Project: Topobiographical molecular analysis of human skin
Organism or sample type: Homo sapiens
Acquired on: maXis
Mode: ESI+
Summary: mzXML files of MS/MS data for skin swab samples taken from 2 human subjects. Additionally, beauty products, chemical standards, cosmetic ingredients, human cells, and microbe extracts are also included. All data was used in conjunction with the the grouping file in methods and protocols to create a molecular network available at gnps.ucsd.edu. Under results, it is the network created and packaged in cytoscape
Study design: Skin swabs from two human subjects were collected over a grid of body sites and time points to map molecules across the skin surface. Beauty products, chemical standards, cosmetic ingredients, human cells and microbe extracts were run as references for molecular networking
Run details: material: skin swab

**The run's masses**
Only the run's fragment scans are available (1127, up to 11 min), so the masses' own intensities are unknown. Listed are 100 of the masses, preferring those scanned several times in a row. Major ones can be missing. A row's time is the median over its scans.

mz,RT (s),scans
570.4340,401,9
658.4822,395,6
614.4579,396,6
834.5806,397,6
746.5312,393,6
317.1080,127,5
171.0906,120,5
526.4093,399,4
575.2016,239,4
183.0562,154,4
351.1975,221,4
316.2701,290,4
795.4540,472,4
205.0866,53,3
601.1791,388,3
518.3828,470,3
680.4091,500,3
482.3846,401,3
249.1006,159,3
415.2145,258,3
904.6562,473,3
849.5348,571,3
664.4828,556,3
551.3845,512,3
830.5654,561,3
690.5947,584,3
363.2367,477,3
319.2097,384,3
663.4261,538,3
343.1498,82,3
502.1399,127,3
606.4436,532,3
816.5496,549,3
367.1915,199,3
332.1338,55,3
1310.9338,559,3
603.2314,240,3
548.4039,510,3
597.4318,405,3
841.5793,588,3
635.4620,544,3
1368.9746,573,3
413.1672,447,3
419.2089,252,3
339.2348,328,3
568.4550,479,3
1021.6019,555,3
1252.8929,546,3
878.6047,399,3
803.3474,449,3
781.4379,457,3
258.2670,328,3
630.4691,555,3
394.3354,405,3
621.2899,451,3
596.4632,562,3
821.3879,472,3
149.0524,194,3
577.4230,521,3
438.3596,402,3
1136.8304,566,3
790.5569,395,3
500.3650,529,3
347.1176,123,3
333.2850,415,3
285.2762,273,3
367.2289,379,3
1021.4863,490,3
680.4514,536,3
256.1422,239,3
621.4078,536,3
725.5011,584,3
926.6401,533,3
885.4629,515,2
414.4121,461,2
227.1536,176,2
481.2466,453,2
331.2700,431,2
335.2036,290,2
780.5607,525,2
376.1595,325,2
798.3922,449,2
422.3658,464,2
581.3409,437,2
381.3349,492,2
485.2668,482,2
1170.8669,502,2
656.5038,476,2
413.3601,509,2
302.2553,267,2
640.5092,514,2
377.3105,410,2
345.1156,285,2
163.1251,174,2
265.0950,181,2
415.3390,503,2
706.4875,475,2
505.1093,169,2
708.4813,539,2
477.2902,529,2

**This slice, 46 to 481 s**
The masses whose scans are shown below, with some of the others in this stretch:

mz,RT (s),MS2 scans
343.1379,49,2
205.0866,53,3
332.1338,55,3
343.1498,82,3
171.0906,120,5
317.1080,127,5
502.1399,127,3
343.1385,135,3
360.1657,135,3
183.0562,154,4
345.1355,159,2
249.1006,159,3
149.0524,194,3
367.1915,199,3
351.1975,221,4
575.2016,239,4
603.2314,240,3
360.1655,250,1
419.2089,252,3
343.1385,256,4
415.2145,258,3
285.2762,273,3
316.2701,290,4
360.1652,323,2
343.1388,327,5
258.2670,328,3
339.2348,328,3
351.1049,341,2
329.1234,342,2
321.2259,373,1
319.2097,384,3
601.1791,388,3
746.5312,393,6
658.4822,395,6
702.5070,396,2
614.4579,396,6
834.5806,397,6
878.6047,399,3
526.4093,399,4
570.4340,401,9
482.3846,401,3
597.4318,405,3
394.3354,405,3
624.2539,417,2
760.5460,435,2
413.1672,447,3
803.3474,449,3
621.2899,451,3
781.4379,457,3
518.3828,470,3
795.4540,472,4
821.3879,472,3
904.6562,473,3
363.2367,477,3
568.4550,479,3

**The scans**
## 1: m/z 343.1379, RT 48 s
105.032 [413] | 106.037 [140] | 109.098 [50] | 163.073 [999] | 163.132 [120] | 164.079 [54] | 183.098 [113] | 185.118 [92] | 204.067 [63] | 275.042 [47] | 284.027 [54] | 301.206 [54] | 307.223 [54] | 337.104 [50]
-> Tentative composition C16H23O8+. This ion alone may not settle the call. Confidence 0.57.
Annotated peaks: 105.032 C7H5O+ | 163.073 C10H11O2+ | 163.132 C8H19O3+ | 185.118 C10H17O3+

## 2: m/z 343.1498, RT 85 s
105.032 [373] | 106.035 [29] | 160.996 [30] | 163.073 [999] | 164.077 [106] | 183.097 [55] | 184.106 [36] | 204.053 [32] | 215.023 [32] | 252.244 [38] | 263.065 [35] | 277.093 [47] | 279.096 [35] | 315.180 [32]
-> [M+H]+ of C20H22O5; a weak lead is Di(propylene glycol) dibenzoate, CC(COCC(C)OC(=O)c1ccccc1)OC(=O)c1ccccc1 or something close to it. A better scan would help confirm this. Confidence 0.56.
Annotated peaks: 105.032 C7H5O+ | 163.073 C10H11O2+
Ranked candidates for C20H22O5 [M+H]+: Di(propylene glycol) dibenzoate, CC(COCC(C)OC(=O)c1ccccc1)OC(=O)c1ccccc1 (36%) | 2-(2-benzoyloxypropoxy)propyl benzoate, CC(COC(=O)c1ccccc1)OCC(C)OC(=O)c1ccccc1 (13%) | 3-(3-benzoyloxypropoxy)propyl benzoate, O=C(OCCCOCCCOC(=O)c1ccccc1)c1ccccc1 (4%) | 2-(1-benzoyloxypropan-2-yloxy)propyl benzoate, CC(COC(=O)c1ccccc1)OC(C)COC(=O)c1ccccc1 (4%) | not listed (43%)

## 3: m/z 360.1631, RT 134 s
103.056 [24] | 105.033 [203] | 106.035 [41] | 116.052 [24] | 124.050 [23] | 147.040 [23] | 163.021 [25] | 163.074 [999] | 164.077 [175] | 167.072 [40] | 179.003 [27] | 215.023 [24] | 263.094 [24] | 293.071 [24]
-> Likely formula C16H22O8 ([M+NH4]+, ion C16H26NO8+). A better scan would help confirm this. Confidence 0.73.
Annotated peaks: 105.033 C7H5O+ | 163.074 C10H11O2+

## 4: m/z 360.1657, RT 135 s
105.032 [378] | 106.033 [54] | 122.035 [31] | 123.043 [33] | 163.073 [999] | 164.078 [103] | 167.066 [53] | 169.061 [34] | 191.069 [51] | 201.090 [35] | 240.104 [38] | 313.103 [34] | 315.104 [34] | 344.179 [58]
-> Tentative composition C16H26NO8+. A better scan would help confirm this. Confidence 0.75.
Annotated peaks: 105.032 C7H5O+ | 163.073 C10H11O2+ | 191.069 C11H11O3+

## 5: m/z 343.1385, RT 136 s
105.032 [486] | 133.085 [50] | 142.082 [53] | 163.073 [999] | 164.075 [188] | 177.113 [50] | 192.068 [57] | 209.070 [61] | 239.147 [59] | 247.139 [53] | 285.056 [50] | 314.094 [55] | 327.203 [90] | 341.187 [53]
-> Tentative composition C16H23O8+. This ion alone may not settle the call. Confidence 0.72.
Annotated peaks: 105.032 C7H5O+ | 133.085 C6H13O3+ | 163.073 C10H11O2+ | 177.113 C8H17O4+ | 285.056 C12H13O8+ loss of C4H10

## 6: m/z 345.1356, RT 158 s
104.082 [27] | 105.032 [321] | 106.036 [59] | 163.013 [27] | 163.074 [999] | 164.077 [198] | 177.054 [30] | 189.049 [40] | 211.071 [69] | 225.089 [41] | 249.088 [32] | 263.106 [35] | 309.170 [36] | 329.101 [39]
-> Tentative composition C19H21O6+. A better scan would help confirm this. Confidence 0.77.
Annotated peaks: 105.032 C7H5O+ | 163.074 C10H11O2+ | 225.089 C15H13O2+

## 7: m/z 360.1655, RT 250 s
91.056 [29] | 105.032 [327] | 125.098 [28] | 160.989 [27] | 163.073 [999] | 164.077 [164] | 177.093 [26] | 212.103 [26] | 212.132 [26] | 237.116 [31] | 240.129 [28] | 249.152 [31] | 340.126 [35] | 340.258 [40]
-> Tentative composition C16H26NO8+. A better scan would help confirm this. Confidence 0.73.
Annotated peaks: 105.032 C7H5O+ | 163.073 C10H11O2+

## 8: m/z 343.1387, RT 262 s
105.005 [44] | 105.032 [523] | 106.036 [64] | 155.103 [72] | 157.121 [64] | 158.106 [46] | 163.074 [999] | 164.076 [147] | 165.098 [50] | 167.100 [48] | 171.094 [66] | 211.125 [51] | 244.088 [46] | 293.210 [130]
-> Tentative composition C16H23O8+. This ion alone may not settle the call. Confidence 0.72.
Annotated peaks: 105.032 C7H5O+ | 157.121 C9H17O2+ | 163.074 C10H11O2+

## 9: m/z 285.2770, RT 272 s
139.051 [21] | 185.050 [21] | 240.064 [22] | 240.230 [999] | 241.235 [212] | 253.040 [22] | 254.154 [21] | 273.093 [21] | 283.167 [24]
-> Tentative composition C18H37O2+. A better scan would help confirm this.

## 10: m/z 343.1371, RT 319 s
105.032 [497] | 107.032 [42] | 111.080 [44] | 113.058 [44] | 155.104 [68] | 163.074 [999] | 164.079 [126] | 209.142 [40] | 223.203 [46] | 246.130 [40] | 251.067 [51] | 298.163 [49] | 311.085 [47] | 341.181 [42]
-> Tentative composition C16H23O8+. This ion alone may not settle the call. Confidence 0.71.
Annotated peaks: 105.032 C7H5O+ | 107.032 C3H7O4+ | 111.080 C7H11O+ | 113.058 C6H9O2+ | 155.104 C9H15O2+ | 163.074 C10H11O2+

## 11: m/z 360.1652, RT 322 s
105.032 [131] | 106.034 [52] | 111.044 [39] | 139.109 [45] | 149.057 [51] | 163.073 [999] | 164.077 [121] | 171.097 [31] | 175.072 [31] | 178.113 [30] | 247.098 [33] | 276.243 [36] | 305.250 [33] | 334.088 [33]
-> Likely formula C16H22O8 ([M+NH4]+, ion C16H26NO8+). A better scan would help confirm this. Confidence 0.77.
Annotated peaks: 105.032 C7H5O+ | 139.109 C9H15O+ | 149.057 C9H9O2+ | 163.073 C10H11O2+

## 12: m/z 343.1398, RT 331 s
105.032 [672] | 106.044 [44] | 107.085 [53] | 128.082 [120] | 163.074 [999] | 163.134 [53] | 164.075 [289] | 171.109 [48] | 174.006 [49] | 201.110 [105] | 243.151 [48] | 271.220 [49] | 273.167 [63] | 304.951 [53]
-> Tentative composition C16H23O8+. Confidence 0.65.
Annotated peaks: 105.032 C7H5O+ | 107.085 C8H11+ | 163.074 C10H11O2+ | 163.134 C8H19O3+ | 201.110 C10H17O4+
Ranked candidates for C16H22O8 [M+H]+: O=C(OCCCOC1OC(CO)C(O)C(O)C1O)c1ccccc1 (in silico) (10%) | not listed (90%)

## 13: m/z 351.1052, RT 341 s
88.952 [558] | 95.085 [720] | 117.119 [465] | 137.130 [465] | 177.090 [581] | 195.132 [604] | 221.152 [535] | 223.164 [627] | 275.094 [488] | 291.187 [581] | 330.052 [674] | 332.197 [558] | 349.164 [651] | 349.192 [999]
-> Tentative composition C16H16N4NaO4+. This ion alone may not settle the call.

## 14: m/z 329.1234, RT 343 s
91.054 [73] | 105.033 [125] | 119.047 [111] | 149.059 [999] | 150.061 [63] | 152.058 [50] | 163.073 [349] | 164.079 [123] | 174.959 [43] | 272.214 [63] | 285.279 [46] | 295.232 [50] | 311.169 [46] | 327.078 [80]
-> Tentative composition C16H17N4O4+. Confidence 0.53.
Annotated peaks: 91.054 C7H7+ | 105.033 C7H5O+ | 149.059 C9H9O2+ | 163.073 C10H11O2+

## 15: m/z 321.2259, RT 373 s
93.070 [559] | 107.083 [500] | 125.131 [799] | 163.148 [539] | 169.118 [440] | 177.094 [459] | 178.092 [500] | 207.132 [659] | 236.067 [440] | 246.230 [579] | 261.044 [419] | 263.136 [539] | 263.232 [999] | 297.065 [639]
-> Tentative composition C16H33O6+. This spectrum alone may not be enough to confirm it.

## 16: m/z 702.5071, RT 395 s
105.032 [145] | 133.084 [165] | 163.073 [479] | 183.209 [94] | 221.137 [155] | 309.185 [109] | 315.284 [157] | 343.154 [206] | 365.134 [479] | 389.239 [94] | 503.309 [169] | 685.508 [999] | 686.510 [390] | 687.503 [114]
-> Tentative composition C38H73NO8P+. This spectrum alone may not be enough to confirm it. Confidence 0.61.
Annotated peaks: 105.032 C7H5O+ | 163.073 C10H11O2+ | 183.209 C13H27+ | 315.284 C19H39O3+ | 503.309 C26H48O7P+

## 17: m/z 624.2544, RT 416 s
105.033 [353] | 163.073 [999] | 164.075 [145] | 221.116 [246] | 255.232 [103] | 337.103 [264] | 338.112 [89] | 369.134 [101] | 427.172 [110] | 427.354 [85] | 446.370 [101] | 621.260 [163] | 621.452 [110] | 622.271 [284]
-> Tentative composition C26H42NO16+. A better scan would help confirm this. Confidence 0.77.
Annotated peaks: 105.033 C7H5O+ | 163.073 C10H11O2+ | 221.116 C13H17O3+ | 255.232 C16H31O2+ | 337.103 C20H17O5+ | 369.134 C14H25O11+ | 427.172 C24H27O7+

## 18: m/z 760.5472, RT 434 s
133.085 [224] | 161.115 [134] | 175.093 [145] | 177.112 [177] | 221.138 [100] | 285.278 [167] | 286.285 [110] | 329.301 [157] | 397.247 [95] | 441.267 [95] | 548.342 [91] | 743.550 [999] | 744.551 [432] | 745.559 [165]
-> Tentative composition C37H78NO14+.

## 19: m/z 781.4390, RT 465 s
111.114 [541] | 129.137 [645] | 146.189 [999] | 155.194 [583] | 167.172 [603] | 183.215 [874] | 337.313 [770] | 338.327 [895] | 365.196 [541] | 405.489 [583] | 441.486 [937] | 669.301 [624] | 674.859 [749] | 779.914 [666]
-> Tentative composition C39H66NaO14+. This ion alone may not settle the call. Much of the strong signal is not assigned to this ion.

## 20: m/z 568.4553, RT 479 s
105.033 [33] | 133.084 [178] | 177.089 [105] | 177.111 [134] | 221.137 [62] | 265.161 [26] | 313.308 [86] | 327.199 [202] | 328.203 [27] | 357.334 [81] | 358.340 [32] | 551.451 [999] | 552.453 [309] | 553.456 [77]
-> Tentative composition C33H62NO6+. This spectrum alone may not be enough to confirm it. Confidence 0.53.
Annotated peaks: 177.089 C11H13O2+ | 313.308 C20H41O2+ | 357.334 C22H45O3+

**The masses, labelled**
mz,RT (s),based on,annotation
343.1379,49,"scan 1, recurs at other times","tentatively C16H23O8+ (perhaps background, or a peak's tail)"
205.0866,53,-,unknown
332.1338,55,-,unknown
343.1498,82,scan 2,"tentatively Di(propylene glycol) dibenzoate or an isomer, C20H22O5 [M+H]+, usually a lab contaminant"
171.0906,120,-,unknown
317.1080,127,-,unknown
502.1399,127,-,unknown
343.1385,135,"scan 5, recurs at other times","tentatively C16H23O8+ (perhaps background, or a peak's tail)"
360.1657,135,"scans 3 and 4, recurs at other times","probably C16H22O8 [M+NH4]+ (perhaps background, or a peak's tail)"
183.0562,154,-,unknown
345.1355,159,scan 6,tentatively C19H21O6+
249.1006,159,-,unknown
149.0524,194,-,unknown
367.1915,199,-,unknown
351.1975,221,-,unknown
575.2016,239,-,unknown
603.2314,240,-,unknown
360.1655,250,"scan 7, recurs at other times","tentatively C16H26NO8+ (perhaps background, or a peak's tail)"
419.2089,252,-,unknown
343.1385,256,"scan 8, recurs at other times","tentatively C16H23O8+ (perhaps background, or a peak's tail)"
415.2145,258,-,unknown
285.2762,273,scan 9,tentatively C18H37O2+
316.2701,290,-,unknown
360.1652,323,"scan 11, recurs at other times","probably C16H22O8 [M+NH4]+ (perhaps background, or a peak's tail)"
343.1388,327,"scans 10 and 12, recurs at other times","tentatively C16H23O8+ (perhaps background, or a peak's tail)"
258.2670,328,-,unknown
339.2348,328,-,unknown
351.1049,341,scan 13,tentatively C16H16N4NaO4+
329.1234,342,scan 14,tentatively C16H17N4O4+
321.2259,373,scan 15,tentatively C16H33O6+
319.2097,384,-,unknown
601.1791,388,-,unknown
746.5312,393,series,"likely a PEG-type polymer or detergent, in a series with steps of C2H4O"
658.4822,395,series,"likely a PEG-type polymer or detergent, in a series with steps of C2H4O"
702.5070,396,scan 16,"tentatively C38H73NO8P+, in a PEG-type series, so probably a contaminant"
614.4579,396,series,"likely a PEG-type polymer or detergent, in a series with steps of C2H4O"
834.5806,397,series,"likely a PEG-type polymer or detergent, in a series with steps of C2H4O"
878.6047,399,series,"likely a PEG-type polymer or detergent, in a series with steps of C2H4O"
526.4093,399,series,"likely a PEG-type polymer or detergent, in a series with steps of C2H4O"
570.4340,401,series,"likely a PEG-type polymer or detergent, in a series with steps of C2H4O"
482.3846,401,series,"likely a PEG-type polymer or detergent, in a series with steps of C2H4O"
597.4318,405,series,"likely a PEG-type polymer or detergent, in a series with steps of C2H4O"
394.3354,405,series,"likely a PEG-type polymer or detergent, in a series with steps of C2H4O"
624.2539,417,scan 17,tentatively C26H42NO16+
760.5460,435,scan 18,"tentatively C37H78NO14+, in a PEG-type series, so probably a contaminant"
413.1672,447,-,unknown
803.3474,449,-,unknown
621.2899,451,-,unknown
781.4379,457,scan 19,tentatively C39H66NaO14+ (the spectrum may be mixed)
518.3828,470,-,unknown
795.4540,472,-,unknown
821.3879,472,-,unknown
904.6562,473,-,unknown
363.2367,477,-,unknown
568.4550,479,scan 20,"tentatively C33H62NO6+, in a PEG-type series, so probably a contaminant"